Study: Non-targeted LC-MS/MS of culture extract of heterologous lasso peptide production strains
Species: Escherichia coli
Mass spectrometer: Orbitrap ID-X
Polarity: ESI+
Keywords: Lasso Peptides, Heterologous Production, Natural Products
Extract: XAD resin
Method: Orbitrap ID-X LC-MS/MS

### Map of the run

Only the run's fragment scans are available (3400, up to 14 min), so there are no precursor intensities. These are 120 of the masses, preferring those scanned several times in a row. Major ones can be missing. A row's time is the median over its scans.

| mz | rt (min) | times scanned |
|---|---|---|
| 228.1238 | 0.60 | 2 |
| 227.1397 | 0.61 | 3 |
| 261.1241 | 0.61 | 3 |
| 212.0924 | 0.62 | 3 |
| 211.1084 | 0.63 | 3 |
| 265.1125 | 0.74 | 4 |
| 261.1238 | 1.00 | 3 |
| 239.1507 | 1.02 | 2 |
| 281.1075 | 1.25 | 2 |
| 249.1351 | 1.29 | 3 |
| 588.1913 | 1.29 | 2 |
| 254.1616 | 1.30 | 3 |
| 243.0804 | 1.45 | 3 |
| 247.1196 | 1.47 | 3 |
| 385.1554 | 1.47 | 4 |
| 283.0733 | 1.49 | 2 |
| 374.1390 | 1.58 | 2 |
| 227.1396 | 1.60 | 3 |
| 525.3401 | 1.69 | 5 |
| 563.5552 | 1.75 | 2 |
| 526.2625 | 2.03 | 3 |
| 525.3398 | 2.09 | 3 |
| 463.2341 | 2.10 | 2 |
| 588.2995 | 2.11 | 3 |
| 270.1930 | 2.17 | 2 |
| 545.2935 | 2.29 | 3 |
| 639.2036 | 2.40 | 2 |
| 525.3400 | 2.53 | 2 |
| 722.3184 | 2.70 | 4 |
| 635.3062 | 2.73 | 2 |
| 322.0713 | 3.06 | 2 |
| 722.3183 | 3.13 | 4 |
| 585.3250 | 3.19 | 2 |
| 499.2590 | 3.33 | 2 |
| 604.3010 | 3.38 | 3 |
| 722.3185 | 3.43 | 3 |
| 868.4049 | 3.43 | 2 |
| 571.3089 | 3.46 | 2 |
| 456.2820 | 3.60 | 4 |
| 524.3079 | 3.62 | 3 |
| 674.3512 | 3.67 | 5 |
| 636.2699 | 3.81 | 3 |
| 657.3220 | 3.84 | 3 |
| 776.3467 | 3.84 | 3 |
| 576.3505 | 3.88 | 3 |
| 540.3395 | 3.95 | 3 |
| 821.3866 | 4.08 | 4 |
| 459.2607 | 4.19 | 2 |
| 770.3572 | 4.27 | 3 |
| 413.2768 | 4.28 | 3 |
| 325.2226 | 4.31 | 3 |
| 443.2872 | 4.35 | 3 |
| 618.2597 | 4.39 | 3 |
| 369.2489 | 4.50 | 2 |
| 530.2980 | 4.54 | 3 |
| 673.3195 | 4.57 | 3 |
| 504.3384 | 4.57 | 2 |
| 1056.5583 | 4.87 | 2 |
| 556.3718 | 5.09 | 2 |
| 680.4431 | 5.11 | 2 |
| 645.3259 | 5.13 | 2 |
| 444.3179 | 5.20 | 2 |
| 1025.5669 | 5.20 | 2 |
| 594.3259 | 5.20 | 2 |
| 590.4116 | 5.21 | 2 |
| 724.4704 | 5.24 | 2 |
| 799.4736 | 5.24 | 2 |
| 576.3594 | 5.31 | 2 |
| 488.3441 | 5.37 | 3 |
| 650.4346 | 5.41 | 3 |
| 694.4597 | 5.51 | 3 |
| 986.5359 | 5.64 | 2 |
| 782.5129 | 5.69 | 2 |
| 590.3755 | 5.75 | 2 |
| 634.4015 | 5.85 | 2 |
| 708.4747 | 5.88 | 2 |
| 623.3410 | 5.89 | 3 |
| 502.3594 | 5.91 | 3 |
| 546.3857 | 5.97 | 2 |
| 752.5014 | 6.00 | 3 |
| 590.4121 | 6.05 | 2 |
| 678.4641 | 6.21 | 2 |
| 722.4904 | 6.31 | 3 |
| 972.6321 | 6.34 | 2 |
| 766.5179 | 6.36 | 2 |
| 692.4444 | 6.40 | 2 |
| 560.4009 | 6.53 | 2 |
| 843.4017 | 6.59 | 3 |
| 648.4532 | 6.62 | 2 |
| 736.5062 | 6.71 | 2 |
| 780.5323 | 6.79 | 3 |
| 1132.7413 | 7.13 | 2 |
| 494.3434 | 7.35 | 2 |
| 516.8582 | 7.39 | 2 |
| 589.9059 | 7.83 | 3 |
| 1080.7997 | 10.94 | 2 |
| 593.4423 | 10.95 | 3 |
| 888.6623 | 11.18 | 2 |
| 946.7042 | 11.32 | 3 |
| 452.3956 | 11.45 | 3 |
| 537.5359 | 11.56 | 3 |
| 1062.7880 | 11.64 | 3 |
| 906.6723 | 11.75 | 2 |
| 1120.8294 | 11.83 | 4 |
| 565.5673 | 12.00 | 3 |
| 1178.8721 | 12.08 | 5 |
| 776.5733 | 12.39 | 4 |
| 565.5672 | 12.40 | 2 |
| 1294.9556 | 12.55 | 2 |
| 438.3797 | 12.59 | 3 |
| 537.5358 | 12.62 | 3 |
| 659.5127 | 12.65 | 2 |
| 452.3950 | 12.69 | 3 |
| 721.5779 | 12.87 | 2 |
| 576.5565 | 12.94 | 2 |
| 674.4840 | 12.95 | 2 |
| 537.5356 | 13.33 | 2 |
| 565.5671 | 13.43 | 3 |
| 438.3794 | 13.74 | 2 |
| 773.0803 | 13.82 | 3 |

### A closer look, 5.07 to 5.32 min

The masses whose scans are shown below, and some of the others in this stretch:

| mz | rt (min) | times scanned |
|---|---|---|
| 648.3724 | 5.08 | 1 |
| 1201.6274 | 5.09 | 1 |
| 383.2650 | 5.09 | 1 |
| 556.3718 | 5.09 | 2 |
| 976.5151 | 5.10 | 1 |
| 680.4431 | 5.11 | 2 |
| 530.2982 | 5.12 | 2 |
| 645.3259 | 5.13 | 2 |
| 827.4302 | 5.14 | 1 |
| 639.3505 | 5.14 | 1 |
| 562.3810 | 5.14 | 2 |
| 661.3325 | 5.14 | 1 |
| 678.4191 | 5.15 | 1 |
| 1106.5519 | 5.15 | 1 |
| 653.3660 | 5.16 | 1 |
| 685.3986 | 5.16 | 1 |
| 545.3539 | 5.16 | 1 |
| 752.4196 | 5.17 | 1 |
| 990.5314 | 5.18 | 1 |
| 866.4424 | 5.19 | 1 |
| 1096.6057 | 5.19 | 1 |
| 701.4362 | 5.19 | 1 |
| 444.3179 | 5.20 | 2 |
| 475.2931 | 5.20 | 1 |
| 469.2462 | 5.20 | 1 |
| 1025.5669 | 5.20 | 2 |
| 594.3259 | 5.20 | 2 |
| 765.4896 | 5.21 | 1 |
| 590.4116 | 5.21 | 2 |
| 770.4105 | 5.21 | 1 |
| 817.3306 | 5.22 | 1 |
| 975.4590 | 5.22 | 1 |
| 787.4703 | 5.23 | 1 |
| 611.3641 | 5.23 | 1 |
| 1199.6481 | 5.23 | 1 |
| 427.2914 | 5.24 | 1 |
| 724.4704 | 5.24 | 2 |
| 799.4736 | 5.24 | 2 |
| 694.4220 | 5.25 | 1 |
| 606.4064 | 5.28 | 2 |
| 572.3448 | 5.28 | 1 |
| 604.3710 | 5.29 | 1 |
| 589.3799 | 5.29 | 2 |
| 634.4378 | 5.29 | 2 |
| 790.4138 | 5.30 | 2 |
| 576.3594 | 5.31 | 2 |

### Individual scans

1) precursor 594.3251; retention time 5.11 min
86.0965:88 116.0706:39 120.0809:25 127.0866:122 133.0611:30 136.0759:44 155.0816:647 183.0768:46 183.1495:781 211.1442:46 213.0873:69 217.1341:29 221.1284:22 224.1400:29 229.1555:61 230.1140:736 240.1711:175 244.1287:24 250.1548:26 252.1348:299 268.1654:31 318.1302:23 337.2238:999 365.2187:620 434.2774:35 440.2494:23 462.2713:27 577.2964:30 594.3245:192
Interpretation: Tentatively CCC(C)C(NC(=O)C1CCCN1C(=O)CNC(=O)C1CCCN1)C(=O)N1CCCC1C(=O)NC(CC(N)=O)C(=O)O or a related isomer (C27H43N7O8, [M+H]+). Estimated probability 0.52.
Chance of each structure for C27H43N7O8 [M+H]+: CCC(C)C(NC(=O)C1CCCN1C(=O)CNC(=O)C1CCCN1)C(=O)N1CCCC1C(=O)NC(CC(N)=O)C(=O)O 0.40; CC(C)CC(NC(=O)C1CCCN1C(=O)CNC(=O)C1CCCN1)C(=O)N1CCCC1C(=O)NC(CC(N)=O)C(=O)O (in silico) 0.04; other 0.56
Peaks: 86.0965: C5H12N+; 127.0866: C6H11N2O+; 136.0759: C8H10NO+; 155.0816: C7H11N2O2+; 183.0768: C8H11N2O3+; 183.1495: C10H19N2O+; 211.1442: C11H19N2O2+; 213.0873: C9H13N2O4+; 229.1555: C11H21N2O3+; 240.1711: C12H22N3O2+; 252.1348: C12H18N3O3+; 337.2238: C17H29N4O3+; 594.3245: C27H44N7O8+ precursor

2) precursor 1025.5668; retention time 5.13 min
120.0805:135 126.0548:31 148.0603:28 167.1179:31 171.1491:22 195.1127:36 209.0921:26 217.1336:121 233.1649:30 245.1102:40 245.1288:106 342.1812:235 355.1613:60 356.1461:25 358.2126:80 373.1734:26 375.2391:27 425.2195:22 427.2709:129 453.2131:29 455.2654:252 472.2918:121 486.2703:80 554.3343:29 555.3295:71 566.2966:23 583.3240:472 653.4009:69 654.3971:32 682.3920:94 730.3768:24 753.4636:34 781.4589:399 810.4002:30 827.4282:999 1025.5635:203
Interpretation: Tentative composition C50H77N10O13+. Estimated probability 0.55.
Peaks: 120.0805: C8H10N+; 217.1336: C13H17N2O+; 245.1288: C14H17N2O2+; 342.1812: C19H24N3O3+; 358.2126: C20H28N3O3+; 1025.5635: C50H77N10O13+ precursor

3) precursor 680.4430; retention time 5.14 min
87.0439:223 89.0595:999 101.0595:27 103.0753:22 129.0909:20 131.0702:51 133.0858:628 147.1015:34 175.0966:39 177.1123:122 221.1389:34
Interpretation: Tentatively OCCOCCOCCOCCOCCOCCOCCCCOCCOCCOCCOCCOCCOCCOCCO or a related isomer (C30H62O15, [M+NH4]+). Estimated probability 0.52. Class: Organooxygen compounds.
Peaks: 87.0439: C4H7O2+; 89.0595: C4H9O2+; 131.0702: C6H11O3+; 177.1123: C8H17O4+

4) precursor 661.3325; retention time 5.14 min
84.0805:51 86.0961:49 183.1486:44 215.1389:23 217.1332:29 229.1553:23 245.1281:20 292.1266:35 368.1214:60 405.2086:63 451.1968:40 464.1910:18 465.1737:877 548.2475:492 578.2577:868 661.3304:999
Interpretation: Tentative composition C33H46N6NaO7+. Estimated probability 0.61.
Peaks: 84.0805: C5H10N+; 86.0961: C5H12N+; 183.1486: C10H19N2O+; 465.1737: C22H26N4NaO6+; 548.2475: C27H35N5NaO6+; 578.2577: C28H37N5NaO7+; 661.3304: C33H46N6NaO7+ precursor

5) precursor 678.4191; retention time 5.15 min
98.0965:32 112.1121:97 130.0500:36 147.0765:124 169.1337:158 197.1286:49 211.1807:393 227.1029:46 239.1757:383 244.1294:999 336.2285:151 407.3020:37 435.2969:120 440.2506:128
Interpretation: Tentative composition C33H56N7O8+. Estimated probability 0.65.
Peaks: 112.1121: C7H14N+; 147.0765: C5H11N2O3+; 169.1337: C9H17N2O+; 197.1286: C10H17N2O2+; 211.1807: C12H23N2O+; 227.1029: C10H15N2O4+; 239.1757: C13H23N2O2+; 244.1294: C10H18N3O4+; 336.2285: C18H30N3O3+; 440.2506: C20H34N5O6+

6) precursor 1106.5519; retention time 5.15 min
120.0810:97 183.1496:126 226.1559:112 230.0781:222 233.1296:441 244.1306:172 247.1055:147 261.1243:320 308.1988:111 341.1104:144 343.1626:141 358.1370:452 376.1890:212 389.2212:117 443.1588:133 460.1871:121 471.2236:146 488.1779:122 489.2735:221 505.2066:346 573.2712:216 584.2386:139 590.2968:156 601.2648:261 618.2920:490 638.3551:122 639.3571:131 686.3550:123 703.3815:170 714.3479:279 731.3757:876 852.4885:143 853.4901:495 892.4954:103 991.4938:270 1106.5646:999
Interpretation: C53H76N11O15+; most likely C53H75N11O15 as [M+H]+. No structure assigned. Estimated probability 0.80.
Peaks: 120.0810: C8H10N+; 183.1496: C10H19N2O+; 226.1559: C11H20N3O2+; 233.1296: C13H17N2O2+; 244.1306: C11H14N7+; 247.1055: C9H11N8O+; 261.1243: C14H17N2O3+; 1106.5646: C53H76N11O15+ precursor

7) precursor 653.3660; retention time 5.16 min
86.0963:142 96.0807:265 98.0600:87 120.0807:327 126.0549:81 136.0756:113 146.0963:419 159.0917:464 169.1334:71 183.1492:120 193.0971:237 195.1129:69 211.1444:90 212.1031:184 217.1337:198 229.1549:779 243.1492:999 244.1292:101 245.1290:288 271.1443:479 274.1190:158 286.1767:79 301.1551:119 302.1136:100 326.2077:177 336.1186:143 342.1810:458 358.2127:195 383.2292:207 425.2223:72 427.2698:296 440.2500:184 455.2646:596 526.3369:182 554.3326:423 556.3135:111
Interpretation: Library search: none. Formula: undetermined. Fragments with one fitting formula: 159.0917 C10H11N2+, 146.0963 C10H12N+, 136.0756 C8H10NO+, 126.0549 C6H8NO2+, 120.0807 C8H10N+, 98.0600 C5H8NO+, 96.0807 C6H10N+, 86.0963 C5H12N+. Often a marker: 159.0917 (tryptophan immonium), 120.0807 (phenylalanine immonium); isomers are possible.

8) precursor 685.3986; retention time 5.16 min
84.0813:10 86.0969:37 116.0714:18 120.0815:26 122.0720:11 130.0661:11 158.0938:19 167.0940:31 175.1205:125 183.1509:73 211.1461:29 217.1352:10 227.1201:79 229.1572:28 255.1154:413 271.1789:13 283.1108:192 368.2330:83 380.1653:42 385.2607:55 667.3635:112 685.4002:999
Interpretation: Elutes with scan 3, and the two masses fit one molecule, C30H62O15, as [M+NH4]+ there and [M+Na]+ here. Tentatively OCCOCCOCCOCCOCCOCCOCCCCOCCOCCOCCOCCOCCOCCOCCO or a related isomer (C30H62O15, [M+Na]+). Another ion of the same compound would help confirm this. Estimated probability 0.51.
Peaks: 283.1108: C21H15O+; 685.4002: C30H62NaO15+ precursor

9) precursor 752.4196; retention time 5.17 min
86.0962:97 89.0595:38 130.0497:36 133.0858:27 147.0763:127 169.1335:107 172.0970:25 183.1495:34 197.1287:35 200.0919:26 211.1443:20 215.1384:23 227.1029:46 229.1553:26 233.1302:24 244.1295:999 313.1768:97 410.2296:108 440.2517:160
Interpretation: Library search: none. Formula: undetermined. Fragments with one fitting formula: 169.1335 C9H17N2O+, 147.0763 C5H11N2O3+, 86.0962 C5H12N+.

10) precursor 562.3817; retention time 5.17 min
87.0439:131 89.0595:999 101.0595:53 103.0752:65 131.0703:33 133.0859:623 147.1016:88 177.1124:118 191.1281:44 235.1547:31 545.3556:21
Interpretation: C25H56NO12+; most likely C25H52O12 as [M+NH4]+. No structure assigned. Estimated probability 0.98. Class: Organooxygen compounds.
Chance of each structure for C25H52O12 [M+NH4]+: CC(C)OCCOCCOCCOCCOCCOCCOCCOCCOCCOCCOCCO 0.06; CCOCCOCCOCCOCCOCCOCCOCCOCCOCCOCCOCCOC 0.05; CC(COCCOCCOCCOCCOCCO)OCC(C)OCC(C)OCCOCCOCCO (in silico) 0.04; other 0.85
Peaks: 87.0439: C4H7O2+; 89.0595: C4H9O2+; 101.0595: C5H9O2+; 103.0752: C5H11O2+; 147.1016: C7H15O3+; 177.1124: C8H17O4+; 191.1281: C9H19O4+

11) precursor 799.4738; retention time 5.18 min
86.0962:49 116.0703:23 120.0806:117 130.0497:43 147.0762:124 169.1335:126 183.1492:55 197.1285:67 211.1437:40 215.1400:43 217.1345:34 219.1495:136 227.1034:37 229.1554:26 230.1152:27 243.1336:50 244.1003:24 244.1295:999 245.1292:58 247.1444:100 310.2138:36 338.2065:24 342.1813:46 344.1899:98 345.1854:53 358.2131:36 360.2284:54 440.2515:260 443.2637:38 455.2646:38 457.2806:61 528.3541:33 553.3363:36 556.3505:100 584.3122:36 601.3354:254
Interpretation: C40H63N8O9+; most likely C40H62N8O9 as [M+H]+. No structure assigned. A better scan would help confirm this. Estimated probability 0.76.
Peaks: 86.0962: C5H12N+; 120.0806: C8H10N+; 130.0497: C5H8NO3+; 147.0762: C5H11N2O3+; 169.1335: C9H17N2O+; 183.1492: C10H19N2O+; 197.1285: C10H17N2O2+; 211.1437: C11H19N2O2+; 215.1400: C10H19N2O3+; 219.1495: C13H19N2O+; 243.1336: C11H19N2O4+; 244.1295: C10H18N3O4+; 245.1292: C14H17N2O2+; 247.1444: C14H19N2O2+; 342.1813: C19H24N3O3+; 344.1899: C9H26N7O7+; 360.2284: C20H30N3O3+; 440.2515: C20H34N5O6+

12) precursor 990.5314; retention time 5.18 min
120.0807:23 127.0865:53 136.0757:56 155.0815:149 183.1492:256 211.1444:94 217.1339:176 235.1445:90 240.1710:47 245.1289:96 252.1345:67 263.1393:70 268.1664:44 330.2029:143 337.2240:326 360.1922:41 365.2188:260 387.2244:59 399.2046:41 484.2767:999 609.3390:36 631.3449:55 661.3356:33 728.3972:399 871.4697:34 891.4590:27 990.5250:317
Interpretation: C50H72N9O12+; most likely C50H71N9O12 as [M+H]+. No structure assigned. Estimated probability 0.81.
Peaks: 127.0865: C6H11N2O+; 136.0757: C8H10NO+; 155.0815: C7H11N2O2+; 183.1492: C10H19N2O+; 211.1444: C11H19N2O2+; 217.1339: C13H17N2O+; 235.1445: C13H19N2O2+; 240.1710: C12H22N3O2+; 245.1289: C14H17N2O2+; 252.1345: C12H18N3O3+; 263.1393: C14H19N2O3+; 268.1664: C13H22N3O3+; 337.2240: C17H29N4O3+; 990.5250: C50H72N9O12+ precursor

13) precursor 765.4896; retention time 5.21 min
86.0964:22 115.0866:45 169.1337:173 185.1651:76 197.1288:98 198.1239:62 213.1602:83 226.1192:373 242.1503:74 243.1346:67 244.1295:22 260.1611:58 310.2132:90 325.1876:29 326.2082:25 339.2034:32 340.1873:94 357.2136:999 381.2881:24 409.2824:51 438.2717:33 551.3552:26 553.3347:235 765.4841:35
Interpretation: C37H65N8O9+; most likely C37H64N8O9 as [M+H]+. No structure assigned. Estimated probability 0.78.
Peaks: 115.0866: C5H11N2O+; 169.1337: C9H17N2O+; 185.1651: C10H21N2O+; 197.1288: C10H17N2O2+; 198.1239: C9H16N3O2+; 213.1602: C11H21N2O2+; 226.1192: C10H16N3O3+; 242.1503: C11H20N3O3+; 310.2132: C16H28N3O3+; 553.3347: C26H45N6O7+; 765.4841: C37H65N8O9+ precursor

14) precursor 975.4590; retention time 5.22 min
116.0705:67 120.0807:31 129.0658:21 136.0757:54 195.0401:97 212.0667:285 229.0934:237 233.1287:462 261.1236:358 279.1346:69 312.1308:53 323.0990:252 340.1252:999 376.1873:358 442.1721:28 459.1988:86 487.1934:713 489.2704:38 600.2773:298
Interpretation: Tentative composition C47H63N10O13+. Estimated probability 0.60.
Peaks: 116.0705: C5H10NO2+; 136.0757: C8H10NO+; 195.0401: C8H7N2O4+; 212.0667: C8H10N3O4+; 229.0934: C8H13N4O4+; 233.1287: C13H17N2O2+; 261.1236: C14H17N2O3+

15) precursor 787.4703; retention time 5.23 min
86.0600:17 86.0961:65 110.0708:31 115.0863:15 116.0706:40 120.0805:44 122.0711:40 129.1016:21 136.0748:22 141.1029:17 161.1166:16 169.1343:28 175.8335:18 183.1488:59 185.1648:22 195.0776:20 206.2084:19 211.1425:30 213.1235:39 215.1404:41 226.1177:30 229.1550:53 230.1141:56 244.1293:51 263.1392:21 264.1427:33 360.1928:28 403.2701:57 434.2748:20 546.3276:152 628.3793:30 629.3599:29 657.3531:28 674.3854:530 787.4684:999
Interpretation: Appears at about the same time as scan 13, and together they fit one molecule, C37H64N8O9, as [M+H]+ there and [M+Na]+ here. That would make the ion C37H64N8NaO9+.
Peaks: 86.0961: C5H12N+; 110.0708: C5H8N3+; 116.0706: C5H10NO2+; 120.0805: C8H10N+; 122.0711: C6H8N3+; 169.1343: C9H17N2O+; 183.1488: C10H19N2O+; 185.1648: C10H21N2O+; 213.1235: C10H17N2O3+; 215.1404: C13H20NaO+; 229.1550: C11H21N2O3+; 263.1392: C14H19N2O3+; 787.4684: C37H64N8NaO9+ precursor

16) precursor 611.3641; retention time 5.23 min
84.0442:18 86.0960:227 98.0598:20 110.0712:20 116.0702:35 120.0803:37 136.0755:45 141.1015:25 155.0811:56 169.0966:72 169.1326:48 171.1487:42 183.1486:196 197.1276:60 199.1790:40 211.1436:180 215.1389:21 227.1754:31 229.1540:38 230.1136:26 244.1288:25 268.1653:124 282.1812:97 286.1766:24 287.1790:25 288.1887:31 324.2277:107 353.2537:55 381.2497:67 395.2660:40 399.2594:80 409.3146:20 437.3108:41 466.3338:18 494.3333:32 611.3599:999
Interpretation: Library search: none. Candidate ion formulas, none certain: C32H45F2N8O2+, score 0.86. Top candidate: [M+H]+ of C32H44F2N8O2. Assuming C32H45F2N8O2+: peaks explained: 409.3146 C23H39F2N4+, 399.2594 C25H33F2N2+, 395.2660 C21H31N8+, 381.2497 C20H29N8+, 288.1887 C14H24F2N3O+, 286.1766 C14H20N7+, 227.1754 C12H23N2O2+, 171.1487 C9H19N2O+, 155.0811 C7H11N2O2+, 141.1015 C7H13N2O+, 136.0755 C8H10NO+, 120.0803 C8H10N+, 116.0702 C5H10NO2+, 110.0712 C5H8N3+, 98.0598 C5H8NO+, 86.0960 C5H12N+, 84.0442 C4H6NO+.

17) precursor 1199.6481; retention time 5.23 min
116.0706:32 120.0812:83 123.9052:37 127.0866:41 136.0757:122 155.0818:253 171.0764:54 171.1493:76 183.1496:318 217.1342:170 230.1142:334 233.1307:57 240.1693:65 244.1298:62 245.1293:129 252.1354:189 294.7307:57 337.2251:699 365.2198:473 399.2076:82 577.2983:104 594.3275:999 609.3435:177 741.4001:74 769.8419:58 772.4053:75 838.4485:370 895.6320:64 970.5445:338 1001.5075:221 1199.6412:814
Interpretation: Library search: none. Formula: undetermined. Fragments with one fitting formula: 171.1493 C9H19N2O+, 171.0764 C7H11N2O3+, 155.0818 C7H11N2O2+, 136.0757 C8H10NO+, 120.0812 C8H10N+.

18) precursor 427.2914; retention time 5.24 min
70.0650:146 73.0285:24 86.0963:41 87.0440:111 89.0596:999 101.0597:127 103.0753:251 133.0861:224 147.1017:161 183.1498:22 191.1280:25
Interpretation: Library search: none. Candidate ion formulas, none certain: C21H39N4O5+, score 0.17. Fragments with one fitting formula: 147.1017 C7H15O3+, 103.0753 C5H11O2+, 101.0597 C5H9O2+, 89.0596 C4H9O2+, 87.0440 C4H7O2+, 70.0650 C4H8N+. Often a marker: 89.0596 (polyethylene glycol unit); isomers are possible.

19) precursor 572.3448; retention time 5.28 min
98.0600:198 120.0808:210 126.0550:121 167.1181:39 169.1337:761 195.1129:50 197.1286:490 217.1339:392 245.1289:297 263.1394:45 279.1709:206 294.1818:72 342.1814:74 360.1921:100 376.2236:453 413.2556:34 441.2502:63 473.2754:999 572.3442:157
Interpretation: Tentatively CC(C)CC(NC(=O)C(Cc1ccccc1)NC(=O)C1CCCN1C(=O)C1CCCN1C(=O)C(N)C(C)C)C(=O)O or a related isomer (C30H45N5O6, [M+H]+). Estimated probability 0.57. Class: Polypeptides.
Peaks: 98.0600: C5H8NO+; 120.0808: C8H10N+; 126.0550: C6H8NO2+; 169.1337: C9H17N2O+; 195.1129: C10H15N2O2+; 197.1286: C10H17N2O2+; 217.1339: C13H17N2O+; 245.1289: C14H17N2O2+; 263.1394: C14H19N2O3+; 279.1709: C15H23N2O3+; 294.1818: C15H24N3O3+; 342.1814: C19H24N3O3+; 360.1921: C19H26N3O4+; 376.2236: C20H30N3O4+; 441.2502: C24H33N4O4+; 473.2754: C25H37N4O5+; 572.3442: C30H46N5O6+ precursor

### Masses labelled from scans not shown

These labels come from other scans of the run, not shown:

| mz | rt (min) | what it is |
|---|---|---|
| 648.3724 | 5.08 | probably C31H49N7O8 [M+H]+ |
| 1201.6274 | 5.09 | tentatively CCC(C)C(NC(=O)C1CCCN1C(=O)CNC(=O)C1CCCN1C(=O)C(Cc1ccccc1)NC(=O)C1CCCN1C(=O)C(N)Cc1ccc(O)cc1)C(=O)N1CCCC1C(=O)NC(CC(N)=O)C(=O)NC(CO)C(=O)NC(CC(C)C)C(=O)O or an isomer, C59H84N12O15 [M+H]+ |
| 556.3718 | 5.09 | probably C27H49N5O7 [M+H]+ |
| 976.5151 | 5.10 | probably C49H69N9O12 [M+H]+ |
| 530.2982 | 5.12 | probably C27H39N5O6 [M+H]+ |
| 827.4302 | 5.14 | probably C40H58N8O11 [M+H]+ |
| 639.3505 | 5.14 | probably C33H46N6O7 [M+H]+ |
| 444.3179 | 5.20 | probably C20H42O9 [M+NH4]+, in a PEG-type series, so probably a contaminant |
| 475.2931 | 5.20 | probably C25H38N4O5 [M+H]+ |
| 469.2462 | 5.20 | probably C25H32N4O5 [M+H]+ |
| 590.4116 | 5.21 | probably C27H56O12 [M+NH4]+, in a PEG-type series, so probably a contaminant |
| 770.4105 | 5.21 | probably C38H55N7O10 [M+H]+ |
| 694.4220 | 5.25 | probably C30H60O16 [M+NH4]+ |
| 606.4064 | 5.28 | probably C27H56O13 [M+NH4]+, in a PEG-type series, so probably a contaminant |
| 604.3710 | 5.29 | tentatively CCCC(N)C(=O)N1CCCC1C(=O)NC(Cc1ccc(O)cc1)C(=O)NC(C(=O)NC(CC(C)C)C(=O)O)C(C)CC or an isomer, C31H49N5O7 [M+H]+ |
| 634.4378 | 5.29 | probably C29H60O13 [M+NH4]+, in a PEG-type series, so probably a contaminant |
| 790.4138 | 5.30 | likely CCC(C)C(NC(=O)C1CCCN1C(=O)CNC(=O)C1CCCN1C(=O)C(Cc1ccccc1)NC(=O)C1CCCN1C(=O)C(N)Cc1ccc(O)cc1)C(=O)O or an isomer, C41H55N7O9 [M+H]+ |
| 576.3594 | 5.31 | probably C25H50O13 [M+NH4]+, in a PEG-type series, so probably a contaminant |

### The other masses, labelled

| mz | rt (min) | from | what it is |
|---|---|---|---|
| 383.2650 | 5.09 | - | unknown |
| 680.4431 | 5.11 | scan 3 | tentatively OCCOCCOCCOCCOCCOCCOCCCCOCCOCCOCCOCCOCCOCCOCCO or an isomer, C30H62O15 [M+NH4]+, usually a lab contaminant |
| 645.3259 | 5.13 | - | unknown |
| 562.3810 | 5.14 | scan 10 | probably C25H52O12 [M+NH4]+, in a PEG-type series, so probably a contaminant |
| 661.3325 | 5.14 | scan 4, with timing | probably [M+Na]+ of the molecule that gives 639.3505 (C33H46N6O7) |
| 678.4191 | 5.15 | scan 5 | tentatively C33H56N7O8+ |
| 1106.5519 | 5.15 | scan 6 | probably C53H75N11O15 [M+H]+ |
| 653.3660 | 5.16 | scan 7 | unknown |
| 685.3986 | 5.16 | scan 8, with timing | probably [M+Na]+ of the molecule that gives 680.4431 (C30H62O15), usually a lab contaminant |
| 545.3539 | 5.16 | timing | probably [M+H]+ of the molecule that gives 562.3810 (C25H52O12), in a PEG-type series, so probably a contaminant |
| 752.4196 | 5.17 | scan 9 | unknown |
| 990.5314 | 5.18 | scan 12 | probably C50H71N9O12 [M+H]+ |
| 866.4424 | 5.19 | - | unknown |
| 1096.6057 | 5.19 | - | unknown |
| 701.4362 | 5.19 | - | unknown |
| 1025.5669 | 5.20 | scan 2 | tentatively C50H77N10O13+ |
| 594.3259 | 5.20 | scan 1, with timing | tentatively CCC(C)C(NC(=O)C1CCCN1C(=O)CNC(=O)C1CCCN1)C(=O)N1CCCC1C(=O)NC(CC(N)=O)C(=O)O or an isomer, C27H43N7O8 [M+H]+, though it may just be [M+Na]+ of the molecule that gives 572.3448 (C30H45N5O6) |
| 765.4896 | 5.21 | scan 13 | probably C37H64N8O9 [M+H]+ |
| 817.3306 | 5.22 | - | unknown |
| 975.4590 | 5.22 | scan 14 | tentatively C47H63N10O13+ |
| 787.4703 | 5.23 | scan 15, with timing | probably [M+Na]+ of the molecule that gives 765.4896 (C37H64N8O9) |
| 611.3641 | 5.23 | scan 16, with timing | probably [M+Na]+ of the molecule that gives 606.4064 (C27H56O13), in a PEG-type series, so probably a contaminant |
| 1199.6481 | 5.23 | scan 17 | unknown |
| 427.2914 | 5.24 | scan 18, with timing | probably [M+H]+ of the molecule that gives 444.3179 (C20H42O9), in a PEG-type series, so probably a contaminant |
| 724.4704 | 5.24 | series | probably a PEG-type polymer or detergent, one of a series with steps of C2H4O |
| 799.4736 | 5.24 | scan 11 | probably C40H62N8O9 [M+H]+ |
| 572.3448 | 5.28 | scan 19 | tentatively CC(C)CC(NC(=O)C(Cc1ccccc1)NC(=O)C1CCCN1C(=O)C1CCCN1C(=O)C(N)C(C)C)C(=O)O or an isomer, C30H45N5O6 [M+H]+ |
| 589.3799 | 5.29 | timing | probably [M+H]+ of the molecule that gives 606.4064 (C27H56O13), in a PEG-type series, so probably a contaminant |

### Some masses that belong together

- At 5.11 min, 2 masses probably come from one molecule, tentatively OCCOCCOCCOCCOCCOCCOCCCCOCCOCCOCCOCCOCCOCCOCCO or an isomer (C30H62O15), usually a lab contaminant: 680.4431 [M+NH4]+ and 685.3986 [M+Na]+.
- At 5.14 min, 2 masses probably come from one molecule, C33H46N6O7: 639.3505 [M+H]+ and 661.3325 [M+Na]+.
- At 5.14 min, 2 masses probably come from one molecule, C25H52O12, in a PEG-type series, so probably a contaminant: 562.3810 [M+NH4]+ and 545.3539 [M+H]+.
- At 5.20 min, 2 masses probably come from one molecule, C20H42O9, in a PEG-type series, so probably a contaminant: 444.3179 [M+NH4]+ and 427.2914 [M+H]+.
- At 5.21 min, 2 masses probably come from one molecule, C37H64N8O9: 765.4896 [M+H]+ and 787.4703 [M+Na]+.
- At 5.28 min, 3 masses probably come from one molecule, C27H56O13, in a PEG-type series, so probably a contaminant: 606.4064 [M+NH4]+, 589.3799 [M+H]+ and 611.3641 [M+Na]+.